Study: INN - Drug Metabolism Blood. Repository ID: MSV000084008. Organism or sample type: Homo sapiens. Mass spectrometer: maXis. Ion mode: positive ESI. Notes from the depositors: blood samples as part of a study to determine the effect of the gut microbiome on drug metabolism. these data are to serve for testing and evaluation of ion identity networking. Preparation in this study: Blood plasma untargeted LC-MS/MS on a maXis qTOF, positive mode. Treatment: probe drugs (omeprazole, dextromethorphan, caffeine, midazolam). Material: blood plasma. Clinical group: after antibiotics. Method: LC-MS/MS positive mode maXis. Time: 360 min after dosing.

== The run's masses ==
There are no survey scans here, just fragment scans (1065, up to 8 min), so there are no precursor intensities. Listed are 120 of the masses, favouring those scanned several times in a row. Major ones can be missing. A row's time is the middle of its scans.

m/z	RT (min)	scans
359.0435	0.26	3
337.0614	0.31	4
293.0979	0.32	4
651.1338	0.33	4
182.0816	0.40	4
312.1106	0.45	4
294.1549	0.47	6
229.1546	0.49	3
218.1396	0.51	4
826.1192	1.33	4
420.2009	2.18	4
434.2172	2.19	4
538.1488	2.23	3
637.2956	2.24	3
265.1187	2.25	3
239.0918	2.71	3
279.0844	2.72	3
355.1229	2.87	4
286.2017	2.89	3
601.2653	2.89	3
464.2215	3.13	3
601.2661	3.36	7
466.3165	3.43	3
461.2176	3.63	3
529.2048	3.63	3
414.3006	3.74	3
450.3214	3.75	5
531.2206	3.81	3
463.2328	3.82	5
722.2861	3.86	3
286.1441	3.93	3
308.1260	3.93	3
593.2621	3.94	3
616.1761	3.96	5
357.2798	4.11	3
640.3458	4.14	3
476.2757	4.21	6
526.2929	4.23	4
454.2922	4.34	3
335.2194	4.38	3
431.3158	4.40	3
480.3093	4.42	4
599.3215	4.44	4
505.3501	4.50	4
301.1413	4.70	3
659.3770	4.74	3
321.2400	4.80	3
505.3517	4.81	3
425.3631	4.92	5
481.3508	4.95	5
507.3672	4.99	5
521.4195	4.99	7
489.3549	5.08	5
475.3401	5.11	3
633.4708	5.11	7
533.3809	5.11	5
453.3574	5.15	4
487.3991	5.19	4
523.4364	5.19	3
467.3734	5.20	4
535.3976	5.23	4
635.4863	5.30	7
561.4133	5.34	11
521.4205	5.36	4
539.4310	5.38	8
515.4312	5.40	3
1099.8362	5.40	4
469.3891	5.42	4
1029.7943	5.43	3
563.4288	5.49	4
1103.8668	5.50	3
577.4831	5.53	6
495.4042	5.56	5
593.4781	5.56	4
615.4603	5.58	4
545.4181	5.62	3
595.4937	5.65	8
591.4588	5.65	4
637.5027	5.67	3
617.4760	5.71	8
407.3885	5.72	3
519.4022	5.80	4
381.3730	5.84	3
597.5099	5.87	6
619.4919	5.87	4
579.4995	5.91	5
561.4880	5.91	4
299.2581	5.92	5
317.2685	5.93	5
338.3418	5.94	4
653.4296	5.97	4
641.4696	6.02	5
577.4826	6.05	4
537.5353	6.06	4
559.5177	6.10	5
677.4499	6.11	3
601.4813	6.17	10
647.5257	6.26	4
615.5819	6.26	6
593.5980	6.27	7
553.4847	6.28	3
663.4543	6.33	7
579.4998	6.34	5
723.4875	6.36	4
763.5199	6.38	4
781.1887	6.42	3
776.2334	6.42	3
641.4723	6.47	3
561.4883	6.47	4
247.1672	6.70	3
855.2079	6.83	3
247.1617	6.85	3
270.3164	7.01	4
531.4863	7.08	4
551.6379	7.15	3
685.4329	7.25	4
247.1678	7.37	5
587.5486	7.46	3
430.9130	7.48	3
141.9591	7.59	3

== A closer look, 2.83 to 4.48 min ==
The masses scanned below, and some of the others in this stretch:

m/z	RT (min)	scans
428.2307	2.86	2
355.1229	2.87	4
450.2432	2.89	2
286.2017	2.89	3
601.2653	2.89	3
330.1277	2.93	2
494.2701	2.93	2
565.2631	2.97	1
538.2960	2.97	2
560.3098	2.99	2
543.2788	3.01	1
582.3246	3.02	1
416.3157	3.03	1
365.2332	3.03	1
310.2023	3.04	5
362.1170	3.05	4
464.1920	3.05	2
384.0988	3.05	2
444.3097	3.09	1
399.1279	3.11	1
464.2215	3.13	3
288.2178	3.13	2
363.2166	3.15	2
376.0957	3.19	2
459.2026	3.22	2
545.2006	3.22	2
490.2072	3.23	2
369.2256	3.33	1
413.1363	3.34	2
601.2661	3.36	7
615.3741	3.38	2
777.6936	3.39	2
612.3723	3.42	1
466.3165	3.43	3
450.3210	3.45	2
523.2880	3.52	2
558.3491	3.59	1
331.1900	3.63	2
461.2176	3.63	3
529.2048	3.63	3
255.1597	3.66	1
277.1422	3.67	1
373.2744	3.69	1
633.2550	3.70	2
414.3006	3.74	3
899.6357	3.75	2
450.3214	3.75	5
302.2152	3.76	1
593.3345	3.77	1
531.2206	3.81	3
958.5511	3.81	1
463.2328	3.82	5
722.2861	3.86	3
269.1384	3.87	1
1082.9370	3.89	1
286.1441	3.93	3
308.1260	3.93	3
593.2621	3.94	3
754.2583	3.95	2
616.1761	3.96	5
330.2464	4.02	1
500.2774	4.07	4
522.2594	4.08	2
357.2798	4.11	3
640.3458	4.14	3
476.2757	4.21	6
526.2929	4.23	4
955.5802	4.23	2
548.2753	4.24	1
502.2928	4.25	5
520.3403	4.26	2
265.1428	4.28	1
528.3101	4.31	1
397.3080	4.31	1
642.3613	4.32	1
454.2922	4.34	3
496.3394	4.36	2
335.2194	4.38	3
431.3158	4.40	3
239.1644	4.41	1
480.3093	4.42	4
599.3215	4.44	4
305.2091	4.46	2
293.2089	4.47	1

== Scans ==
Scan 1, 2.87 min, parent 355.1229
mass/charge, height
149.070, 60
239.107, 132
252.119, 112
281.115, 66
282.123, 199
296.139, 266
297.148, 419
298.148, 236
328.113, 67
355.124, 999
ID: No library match. No formula scored well. Losses from the precursor: HCN to 328.113.

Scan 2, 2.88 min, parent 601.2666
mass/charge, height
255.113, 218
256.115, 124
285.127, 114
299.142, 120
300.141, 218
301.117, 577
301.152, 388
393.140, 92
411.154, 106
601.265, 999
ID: C33H37N4O7+; most likely C33H36N4O7 as [M+H]+. No structure assigned. Confidence 0.88. Likely class: Tetrapyrroles and derivatives.
Assigned peaks: 601.265 precursor | 411.154 C22H23N2O6+ (C11H14N2O lost) | 300.141 C21H18NO+ | 285.127 C21H17O+ | 255.113 C15H15N2O2+

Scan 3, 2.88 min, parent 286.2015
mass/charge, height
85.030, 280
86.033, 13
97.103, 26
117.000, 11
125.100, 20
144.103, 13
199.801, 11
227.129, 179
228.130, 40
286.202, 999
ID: The ion is C15H28NO4+. This scan alone may not settle the call. Confidence 0.93.
Assigned peaks: 286.202 precursor | 227.129 C12H19O4+ (C3H9N lost) | 144.103 C7H14NO2+ (C8H14O2 lost) | 97.103 C7H13+ (C8H15NO4 lost) | 85.030 C4H5O2+

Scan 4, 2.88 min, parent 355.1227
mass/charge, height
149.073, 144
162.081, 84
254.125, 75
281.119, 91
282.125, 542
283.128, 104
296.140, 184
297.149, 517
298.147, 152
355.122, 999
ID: Best ion formula, uncertain: C18H19N4O2S+. Confidence 0.54.
Assigned peaks: 355.122 precursor | 296.140 C17H18N3O2+ (CHNS lost) | 282.125 C16H16N3O2+ (C2H3NS lost)

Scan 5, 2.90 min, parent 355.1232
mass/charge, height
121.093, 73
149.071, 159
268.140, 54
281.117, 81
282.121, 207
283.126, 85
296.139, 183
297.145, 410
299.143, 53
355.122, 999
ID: Best ion formula, uncertain: C18H19N4O2S+. Confidence 0.54.
Assigned peaks: 355.122 precursor | 296.139 C17H18N3O2+ (CHNS lost) | 282.121 C16H16N3O2+ (C2H3NS lost) | 149.071 C8H9N2O+

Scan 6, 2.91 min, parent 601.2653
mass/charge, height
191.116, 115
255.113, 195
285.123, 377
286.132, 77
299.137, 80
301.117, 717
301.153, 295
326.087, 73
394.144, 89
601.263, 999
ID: C33H37N4O7+; most likely C33H36N4O7 as [M+H]+. No structure assigned. Confidence 0.87. Likely class: Tetrapyrroles and derivatives. This scan alone may not settle the call.
Assigned peaks: 601.263 precursor | 285.123 C16H17N2O3+ | 255.113 C15H15N2O2+

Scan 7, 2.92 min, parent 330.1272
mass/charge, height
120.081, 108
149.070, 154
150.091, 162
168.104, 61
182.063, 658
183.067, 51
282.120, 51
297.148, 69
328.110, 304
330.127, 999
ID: Tentative: Ufiprazole (C17H19N3O2S, [M+H]+), COc1ccc2nc(SCc3ncc(C)c(OC)c3C)[nH]c2c1, or a close isomer.
Assigned peaks: 330.127 precursor | 182.063 C9H12NOS+ (C8H8N2O lost) | 150.091 C9H12NO+ (C8H8N2OS lost) | 149.070 C8H9N2O+ (C9H11NOS lost) | 120.081 C8H10N+

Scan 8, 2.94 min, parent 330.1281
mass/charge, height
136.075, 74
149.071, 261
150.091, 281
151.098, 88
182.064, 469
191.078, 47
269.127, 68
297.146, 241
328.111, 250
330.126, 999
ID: [M+H]+ of C17H19N3O2S, probably Ufiprazole, COc1ccc2nc(SCc3ncc(C)c(OC)c3C)[nH]c2c1. Confidence 0.88. Likely class: Benzimidazoles.
Structure candidates for C17H19N3O2S [M+H]+, most likely first: Ufiprazole, COc1ccc2nc(SCc3ncc(C)c(OC)c3C)[nH]c2c1, p=88% | not listed, p=12%
Assigned peaks: 330.126 precursor | 269.127 C16H17N2O2+ (CH3NS lost) | 182.064 C9H12NOS+ (piece *SCc1ncc(C)c(OC)c1C) | 150.091 C9H12NO+ (piece *Cc1ncc(C)c(OC)c1C) | 149.071 C8H9N2O+ (piece *c1nc2ccc(OC)cc2[nH]1) | 136.075 C8H10NO+ (piece *c1ncc(C)c(OC)c1C)

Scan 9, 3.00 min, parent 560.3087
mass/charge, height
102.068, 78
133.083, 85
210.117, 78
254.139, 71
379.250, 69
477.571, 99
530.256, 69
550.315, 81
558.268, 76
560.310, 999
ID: Best ion formula, uncertain: C27H46NO11+. Another ion of the same compound would help confirm this.

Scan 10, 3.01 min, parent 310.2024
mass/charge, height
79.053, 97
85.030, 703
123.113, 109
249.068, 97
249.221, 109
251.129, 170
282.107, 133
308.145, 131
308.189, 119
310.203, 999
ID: C17H28NO4+; most likely C17H27NO4 as [M+H]+. No structure assigned.

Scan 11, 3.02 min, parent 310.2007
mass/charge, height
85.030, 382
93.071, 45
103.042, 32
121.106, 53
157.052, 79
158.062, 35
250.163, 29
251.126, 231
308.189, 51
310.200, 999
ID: C17H28NO4+; most likely C17H27NO4 as [M+H]+. No structure assigned. Confidence 0.76. Likely class: Fatty Acyls.
Assigned peaks: 310.200 precursor | 251.126 C14H19O4+ (C3H9N lost) | 158.062 C10H8NO+ | 93.071 C7H9+ | 85.030 C4H5O2+

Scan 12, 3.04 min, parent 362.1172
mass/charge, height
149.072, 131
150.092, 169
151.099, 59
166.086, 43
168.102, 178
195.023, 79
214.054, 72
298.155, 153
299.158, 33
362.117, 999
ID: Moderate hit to Omeprazole sulfone, COc1ccc2[nH]c(S(=O)(=O)Cc3ncc(C)c(OC)c3C)nc2c1; C17H19N3O4S as [M+H]+. The formula is firmer than the structure. Compound class: Organoheterocyclic compounds > Benzimidazoles.
Assigned peaks: 362.117 precursor | 298.155 C17H20N3O2+ (O2S lost) | 214.054 C9H12NO3S+ (C8H8N2O lost) | 168.102 C9H14NO2+ (C8H6N2O2S lost) | 166.086 C9H12NO2+ (C8H8N2O2S lost) | 150.092 C9H12NO+ | 149.072 C8H9N2O+

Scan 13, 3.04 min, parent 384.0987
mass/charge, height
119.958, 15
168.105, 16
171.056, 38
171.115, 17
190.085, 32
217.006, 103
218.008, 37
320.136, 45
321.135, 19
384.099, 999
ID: Comes out with scan 12, and the two masses fit one molecule, C17H19N3O4S, as [M+H]+ there and [M+Na]+ here. Tentatively Omeprazole sulfone, COc1ccc2nc(S(=O)(=O)Cc3ncc(C)c(OC)c3C)[nH]c2c1 (C17H19N3O4S, [M+Na]+). Confidence 0.52. Likely class: Benzimidazoles. Another ion of the same compound would help confirm this.
Assigned peaks: 384.099 precursor | 320.136 C17H19N3NaO2+ (O2S lost)

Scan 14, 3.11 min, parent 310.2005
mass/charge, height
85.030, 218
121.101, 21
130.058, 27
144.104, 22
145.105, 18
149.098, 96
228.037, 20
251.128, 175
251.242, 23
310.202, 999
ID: The ion is C17H28NO4+. This scan alone may not settle the call. Confidence 0.93.
Assigned peaks: 310.202 precursor | 251.128 C14H19O4+ (C3H9N lost) | 144.104 C7H14NO2+ (C10H14O2 lost) | 121.101 C9H13+ (C8H15NO4 lost) | 85.030 C4H5O2+

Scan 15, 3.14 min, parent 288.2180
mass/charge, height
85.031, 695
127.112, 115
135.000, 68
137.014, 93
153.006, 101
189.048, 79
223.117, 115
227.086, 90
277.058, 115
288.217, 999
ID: Best ion formula, uncertain: C15H30NO4+.

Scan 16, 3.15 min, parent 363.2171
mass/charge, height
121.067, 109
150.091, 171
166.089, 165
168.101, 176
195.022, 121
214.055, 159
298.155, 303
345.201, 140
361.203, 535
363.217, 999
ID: The ion is C21H31O5+. This scan alone may not settle the call.

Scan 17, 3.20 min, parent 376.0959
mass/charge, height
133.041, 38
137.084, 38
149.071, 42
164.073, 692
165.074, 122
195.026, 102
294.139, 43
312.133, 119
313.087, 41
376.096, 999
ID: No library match. Formula candidates: C17H18N3O5S+ 0.44.

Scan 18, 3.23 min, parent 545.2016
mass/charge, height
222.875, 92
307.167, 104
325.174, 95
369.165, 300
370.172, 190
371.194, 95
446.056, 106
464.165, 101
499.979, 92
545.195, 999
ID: Best ion formula, uncertain: C26H34NaO11+. Confidence 0.65.
Assigned peaks: 545.195 precursor | 369.165 C20H26NaO5+ (C6H8O6 lost) | 325.174 C19H26NaO3+

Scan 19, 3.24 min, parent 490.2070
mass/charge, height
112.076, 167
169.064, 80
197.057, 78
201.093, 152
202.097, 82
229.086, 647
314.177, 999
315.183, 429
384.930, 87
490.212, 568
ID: C25H32NO9+; most likely C25H31NO9 as [M+H]+. No structure assigned. Confidence 0.84.
Structure candidates for C25H31NO9 [M+H]+, most likely first: COc1cc(C=CC=CC=CC(=O)N2CCCCC2)ccc1OC1OC(C(=O)O)C(O)C(O)C1O (in silico), p=12% | not listed, p=88%
Assigned peaks: 490.212 precursor | 314.177 C19H24NO3+ (C6H8O6 lost) | 229.086 C14H13O3+ | 201.093 C13H13O2+ | 169.064 C12H9O+ | 112.076 C6H10NO+

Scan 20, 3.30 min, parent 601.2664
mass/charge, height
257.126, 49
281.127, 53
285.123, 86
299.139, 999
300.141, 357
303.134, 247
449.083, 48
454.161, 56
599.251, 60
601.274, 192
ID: C33H37N4O7+; most likely C33H36N4O7 as [M+H]+. No structure assigned. Confidence 0.88. Likely class: Tetrapyrroles and derivatives.
Assigned peaks: 303.134 C16H19N2O4+ | 299.139 C17H19N2O3+

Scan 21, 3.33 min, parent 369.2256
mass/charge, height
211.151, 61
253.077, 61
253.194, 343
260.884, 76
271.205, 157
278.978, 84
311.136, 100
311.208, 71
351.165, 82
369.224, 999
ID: C18H34NaO6+; most likely C18H34O6 as [M+Na]+. No structure assigned. Another ion of the same compound would help confirm this. Confidence 0.75.

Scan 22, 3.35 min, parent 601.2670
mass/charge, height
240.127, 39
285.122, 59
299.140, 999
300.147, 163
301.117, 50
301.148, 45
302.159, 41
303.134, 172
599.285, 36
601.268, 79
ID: C33H37N4O7+; most likely C33H36N4O7 as [M+H]+. No structure assigned. Confidence 0.90. Likely class: Tetrapyrroles and derivatives.
Assigned peaks: 601.268 precursor | 302.159 C14H24NO6+

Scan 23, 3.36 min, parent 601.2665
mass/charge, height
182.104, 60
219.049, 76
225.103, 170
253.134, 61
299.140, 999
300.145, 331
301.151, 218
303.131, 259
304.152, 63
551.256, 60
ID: Best ion formula, uncertain: C33H37N4O7+. This scan alone may not settle the call. Confidence 0.70.
Assigned peaks: 551.256 C29H35N4O7+ (C4H2 lost) | 301.151 C12H21N4O5+ | 253.134 C16H17N2O+ | 225.103 C14H13N2O+ | 182.104 C6H16NO5+

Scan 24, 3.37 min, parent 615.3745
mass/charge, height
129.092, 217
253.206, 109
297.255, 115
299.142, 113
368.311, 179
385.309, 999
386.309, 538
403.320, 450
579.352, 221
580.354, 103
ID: Best ion formula, uncertain: C32H55O11+. Confidence 0.78.
Assigned peaks: 579.352 C32H51O9+ (2 H2O lost) | 403.320 C26H43O3+ | 385.309 C26H41O2+ | 299.142 C22H19O+ | 297.255 C22H33+ | 129.092 C7H13O2+

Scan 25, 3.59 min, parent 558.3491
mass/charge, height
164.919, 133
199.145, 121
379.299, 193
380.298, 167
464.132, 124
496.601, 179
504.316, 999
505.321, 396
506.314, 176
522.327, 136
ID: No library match. No formula scored well. Losses from the precursor: 2 H2O to 522.327, 3 H2O to 504.316.

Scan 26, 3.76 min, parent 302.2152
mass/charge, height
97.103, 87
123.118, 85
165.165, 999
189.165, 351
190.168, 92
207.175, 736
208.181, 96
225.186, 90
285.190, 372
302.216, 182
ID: The ion is C16H32NO2S+. Confidence 0.97.
Assigned peaks: 302.216 precursor | 285.190 C16H29O2S+ (NH3 lost) | 225.186 C14H25O2+ (C2H7NS lost) | 207.175 C14H23O+ | 189.165 C14H21+ | 165.165 C12H21+ (C4H11NO2S lost) | 123.118 C9H15+ (C7H17NO2S lost) | 97.103 C7H13+

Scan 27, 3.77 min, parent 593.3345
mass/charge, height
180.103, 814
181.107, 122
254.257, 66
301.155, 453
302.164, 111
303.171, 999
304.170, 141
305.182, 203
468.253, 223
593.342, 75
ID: C33H45N4O6+; most likely C33H44N4O6 as [M+H]+. No structure assigned. Confidence 0.92. Likely class: Tetrapyrroles and derivatives.
Structure candidates for C33H44N4O6 [M+H]+, most likely first: Urobilinogen, CCC1=C(C)C(Cc2[nH]c(Cc3[nH]c(CC4NC(=O)C(C)=C4CC)c(C)c3CCC(=O)O)c(CCC(=O)O)c2C)NC1=O, p=47% | CCC1=C(C)C(Cc2[nH]c(Cc3[nH]c(CC4NC(=O)C(CC)=C4C)c(C)c3CCC(=O)O)c(CCC(=O)O)c2C)NC1=O, p=14% | not listed, p=39%
Assigned peaks: 305.182 C12H25N4O5+ | 304.170 C21H22NO+ | 302.164 C20H20N3+ | 301.155 C17H21N2O3+ | 254.257 C15H32N3+ | 180.103 C10H14NO2+

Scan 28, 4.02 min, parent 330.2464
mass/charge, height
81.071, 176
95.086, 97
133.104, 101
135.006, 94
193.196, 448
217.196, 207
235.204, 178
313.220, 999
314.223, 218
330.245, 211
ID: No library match. Formula candidates: C18H36NO2S+ 0.47. Losses from the precursor: NH3 to 313.220. Fragments with one fitting formula: 81.071 C6H9+.

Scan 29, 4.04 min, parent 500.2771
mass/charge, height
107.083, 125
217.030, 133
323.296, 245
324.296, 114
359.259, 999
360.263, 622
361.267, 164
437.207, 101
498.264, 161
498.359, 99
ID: lysophosphatidylethanolamine; LPE 20:5; C25H42NO7P; [M+H]+.
Assigned peaks: 437.207 C23H34O6P+ | 360.263 C19H39NO3P+ (C6H4O4 lost) | 359.259 C23H35O3+ (C2H8NO4P lost) | 323.296 C21H39O2+ (C4H4NO5P lost)

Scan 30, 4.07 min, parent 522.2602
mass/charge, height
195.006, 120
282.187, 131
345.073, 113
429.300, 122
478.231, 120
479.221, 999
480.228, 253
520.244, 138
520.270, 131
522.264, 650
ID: Appears at about the same time as scan 29, and the two masses fit one molecule, C25H42NO7P, as [M+H]+ there and [M+Na]+ here. Tentatively the lipid LPE 20:5 (C25H42NO7P, [M+Na]+). Another ion of the same compound would help confirm this. Confidence 0.58.
Assigned peaks: 522.264 precursor | 479.221 C23H37NaO7P+ (C2H5N lost) | 429.300 C25H42NaO4+ (NO3P lost) | 282.187 C19H24NO+

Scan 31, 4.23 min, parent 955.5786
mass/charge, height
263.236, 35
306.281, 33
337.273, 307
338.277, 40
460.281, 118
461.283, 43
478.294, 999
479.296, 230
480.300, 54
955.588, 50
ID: Best ion formula, uncertain: C46H89N2O14P2+. Confidence 0.82. Likely class: Glycerophospholipids.

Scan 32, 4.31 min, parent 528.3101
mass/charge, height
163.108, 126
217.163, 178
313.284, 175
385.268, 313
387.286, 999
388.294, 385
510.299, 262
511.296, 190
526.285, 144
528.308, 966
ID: lysophosphatidylethanolamine; LPE 22:5; C27H46NO7P; [M+H]+.
Assigned peaks: 528.308 precursor | 510.299 C27H45NO6P+ (H2O lost) | 388.294 C21H43NO3P+ (C6H4O4 lost) | 387.286 C25H39O3+ (C2H8NO4P lost)

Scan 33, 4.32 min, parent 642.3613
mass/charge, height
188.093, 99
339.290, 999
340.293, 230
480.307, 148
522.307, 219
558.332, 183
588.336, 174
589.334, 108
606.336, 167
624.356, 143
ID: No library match. No formula scored well. Losses from the precursor: H2O to 624.356, 2 H2O to 606.336, C6H10O5 to 480.307.

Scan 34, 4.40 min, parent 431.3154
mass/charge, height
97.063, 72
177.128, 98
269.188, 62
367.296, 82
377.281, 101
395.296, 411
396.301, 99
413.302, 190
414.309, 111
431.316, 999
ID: [M+H]+ of C27H42O4; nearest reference CC(CCCC(C)C1CCC2C3C(O)CC4=CC(=O)CCC4(C)C3CCC12C)C(=O)O, or a close isomer. (Lipids and lipid-like molecules / Steroids and steroid derivatives).
Assigned peaks: 431.316 precursor | 413.302 C27H41O3+ (H2O lost) | 395.296 C27H39O2+ (2 H2O lost) | 377.281 C27H37O+ (3 H2O lost) | 367.296 C26H39O+ (CH2O2 + H2O lost) | 269.188 C19H25O+ (C8H18O3 lost) | 177.128 C12H17O+ | 97.063 C6H9O+

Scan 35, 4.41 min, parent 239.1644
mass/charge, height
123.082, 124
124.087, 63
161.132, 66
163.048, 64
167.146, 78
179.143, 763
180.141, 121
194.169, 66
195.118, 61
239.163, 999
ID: C14H23O3+; most likely C14H22O3 as [M+H]+. No structure assigned. Confidence 0.93.
Structure candidates for C14H22O3 [M+H]+, most likely first: 3,4-Dimethyl-5-pentyl-2-furanpropanoic acid, CCCCCc1oc(CCC(=O)O)c(C)c1C, p=25% | not listed, p=75%
Assigned peaks: 239.163 precursor | 179.143 C12H19O+ (C2H4O2 lost) | 161.132 C12H17+ (C2H6O3 lost) | 123.082 C8H11O+ (C6H12O2 lost)

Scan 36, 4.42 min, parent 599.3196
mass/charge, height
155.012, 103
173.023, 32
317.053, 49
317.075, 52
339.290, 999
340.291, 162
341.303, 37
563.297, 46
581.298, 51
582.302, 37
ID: C27H52O12P+; most likely C27H51O12P as [M+H]+. No structure assigned. Confidence 0.91.
Assigned peaks: 563.297 C27H48O10P+ (2 H2O lost) | 339.290 C21H39O3+

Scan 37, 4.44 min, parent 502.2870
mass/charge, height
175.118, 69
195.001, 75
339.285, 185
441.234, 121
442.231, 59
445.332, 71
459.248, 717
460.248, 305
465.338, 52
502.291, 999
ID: Tentatively the lipid LPE 18:1 (C23H46NO7P, [M+Na]+). Confidence 0.58.
Assigned peaks: 502.291 precursor | 459.248 C21H41NaO7P+ (C2H5N lost) | 442.231 C20H38NNaO6P+ (C3H8O lost) | 441.234 C21H39NaO6P+ (C2H7NO lost)

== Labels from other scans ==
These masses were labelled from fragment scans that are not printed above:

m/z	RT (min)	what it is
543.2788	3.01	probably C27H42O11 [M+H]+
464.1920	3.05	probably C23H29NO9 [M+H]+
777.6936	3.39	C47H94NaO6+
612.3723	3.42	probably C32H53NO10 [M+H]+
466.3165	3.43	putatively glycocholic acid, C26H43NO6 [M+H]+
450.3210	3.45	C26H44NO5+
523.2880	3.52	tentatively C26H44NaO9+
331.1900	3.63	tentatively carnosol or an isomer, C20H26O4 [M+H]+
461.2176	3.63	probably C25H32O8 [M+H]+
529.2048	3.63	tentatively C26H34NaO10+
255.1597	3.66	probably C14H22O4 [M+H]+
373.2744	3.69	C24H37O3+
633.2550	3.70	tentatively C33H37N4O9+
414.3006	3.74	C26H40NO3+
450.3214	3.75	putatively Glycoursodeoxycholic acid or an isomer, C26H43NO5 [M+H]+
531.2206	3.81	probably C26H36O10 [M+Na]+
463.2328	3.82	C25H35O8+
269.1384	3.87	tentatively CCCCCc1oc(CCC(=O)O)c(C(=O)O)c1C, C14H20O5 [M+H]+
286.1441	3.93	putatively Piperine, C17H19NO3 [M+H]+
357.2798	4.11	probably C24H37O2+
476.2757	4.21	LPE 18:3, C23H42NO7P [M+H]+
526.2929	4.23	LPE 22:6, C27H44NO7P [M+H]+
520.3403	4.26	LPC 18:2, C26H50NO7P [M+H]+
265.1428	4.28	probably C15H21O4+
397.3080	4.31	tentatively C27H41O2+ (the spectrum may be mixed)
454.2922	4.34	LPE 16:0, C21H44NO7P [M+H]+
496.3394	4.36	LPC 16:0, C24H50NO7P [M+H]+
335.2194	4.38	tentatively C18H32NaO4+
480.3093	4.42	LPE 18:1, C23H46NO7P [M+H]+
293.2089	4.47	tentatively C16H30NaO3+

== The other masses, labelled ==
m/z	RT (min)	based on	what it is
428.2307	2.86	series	probably an ethoxylated polymer, in a series 44.026 Da apart in neutral mass
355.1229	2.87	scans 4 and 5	tentatively C18H19N4O2S+
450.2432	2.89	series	probably an ethoxylated polymer, in a series 44.026 Da apart in neutral mass
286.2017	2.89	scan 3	probably C15H28NO4+
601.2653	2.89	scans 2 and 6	probably C33H36N4O7 [M+H]+
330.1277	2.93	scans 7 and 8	likely Ufiprazole, C17H19N3O2S [M+H]+
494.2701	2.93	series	probably an ethoxylated polymer, in a series 44.026 Da apart in neutral mass
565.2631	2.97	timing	probably [M+Na]+ of the molecule that gives 543.2788 (C27H42O11)
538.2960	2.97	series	probably an ethoxylated polymer, in a series 44.026 Da apart in neutral mass
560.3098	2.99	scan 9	tentatively C27H46NO11+, in a PEG-type series, so probably a contaminant
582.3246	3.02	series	probably an ethoxylated polymer, in a series 44.026 Da apart in neutral mass
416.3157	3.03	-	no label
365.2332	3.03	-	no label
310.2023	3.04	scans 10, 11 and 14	probably C17H27NO4 [M+H]+
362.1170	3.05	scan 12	tentatively Omeprazole sulfone or an isomer, C17H19N3O4S [M+H]+
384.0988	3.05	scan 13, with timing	probably [M+Na]+ of the molecule that gives 362.1170 (tentatively Omeprazole sulfone or an isomer)
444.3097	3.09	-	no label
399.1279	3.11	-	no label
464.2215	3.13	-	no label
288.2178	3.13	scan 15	tentatively C15H30NO4+
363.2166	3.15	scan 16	probably C21H31O5+
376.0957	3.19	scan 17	no label
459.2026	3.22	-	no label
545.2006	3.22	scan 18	tentatively C26H34NaO11+
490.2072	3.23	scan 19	probably C25H31NO9 [M+H]+
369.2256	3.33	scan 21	probably C18H34O6 [M+Na]+
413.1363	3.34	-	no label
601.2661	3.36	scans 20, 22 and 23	probably C33H36N4O7 [M+H]+
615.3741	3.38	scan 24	tentatively C32H55O11+
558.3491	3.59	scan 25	no label
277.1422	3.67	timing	probably [M+Na]+ of the molecule that gives 255.1597 (C14H22O4)
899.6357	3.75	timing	probably [2M+H]+ of the molecule that gives 450.3214 (putatively Glycoursodeoxycholic acid or an isomer)
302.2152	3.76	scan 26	C16H32NO2S+
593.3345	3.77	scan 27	probably C33H44N4O6 [M+H]+
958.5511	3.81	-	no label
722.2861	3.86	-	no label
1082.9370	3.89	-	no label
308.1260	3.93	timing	probably [M+Na]+ of the molecule that gives 286.1441 (putatively Piperine)
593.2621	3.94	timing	probably [2M+Na]+ of the molecule that gives 286.1441 (putatively Piperine)
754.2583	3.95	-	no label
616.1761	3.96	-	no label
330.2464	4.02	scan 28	no label
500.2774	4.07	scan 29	LPE 20:5, C25H42NO7P [M+H]+
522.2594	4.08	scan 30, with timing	probably [M+Na]+ of the molecule that gives 500.2774 (LPE 20:5)
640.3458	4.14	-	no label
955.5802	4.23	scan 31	tentatively C46H89N2O14P2+
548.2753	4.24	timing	probably [M+Na]+ of the molecule that gives 526.2929 (LPE 22:6)
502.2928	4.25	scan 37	tentatively LPE 18:1, C23H46NO7P [M+Na]+
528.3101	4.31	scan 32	LPE 22:5, C27H46NO7P [M+H]+
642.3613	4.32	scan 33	no label
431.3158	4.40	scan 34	tentatively CC(CCCC(C)C1CCC2C3C(O)CC4=CC(=O)CCC4(C)C3CCC12C)C(=O)O or an isomer, C27H42O4 [M+H]+
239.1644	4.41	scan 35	probably C14H22O3 [M+H]+
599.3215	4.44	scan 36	probably C27H51O12P [M+H]+
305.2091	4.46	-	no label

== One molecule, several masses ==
- At 3.01 min, 2 masses probably come from one molecule, C27H42O11: 543.2788 [M+H]+ and 565.2631 [M+Na]+.
- At 3.05 min, 2 masses probably come from one molecule, tentatively Omeprazole sulfone or an isomer (C17H19N3O4S): 362.1170 [M+H]+ and 384.0988 [M+Na]+.
- At 3.66 min, 2 masses probably come from one molecule, C14H22O4: 255.1597 [M+H]+ and 277.1422 [M+Na]+.
- At 3.75 min, 2 masses probably come from one molecule, putatively Glycoursodeoxycholic acid or an isomer (C26H43NO5): 450.3214 [M+H]+ and 899.6357 [2M+H]+.
- At 3.93 min, 3 masses probably come from one molecule, putatively Piperine (C17H19NO3): 286.1441 [M+H]+, 308.1260 [M+Na]+ and 593.2621 [2M+Na]+.
- At 4.07 min, 2 masses probably come from one molecule, LPE 20:5 (C25H42NO7P): 500.2774 [M+H]+ and 522.2594 [M+Na]+.
- At 4.23 min, 2 masses probably come from one molecule, LPE 22:6 (C27H44NO7P): 526.2929 [M+H]+ and 548.2753 [M+Na]+.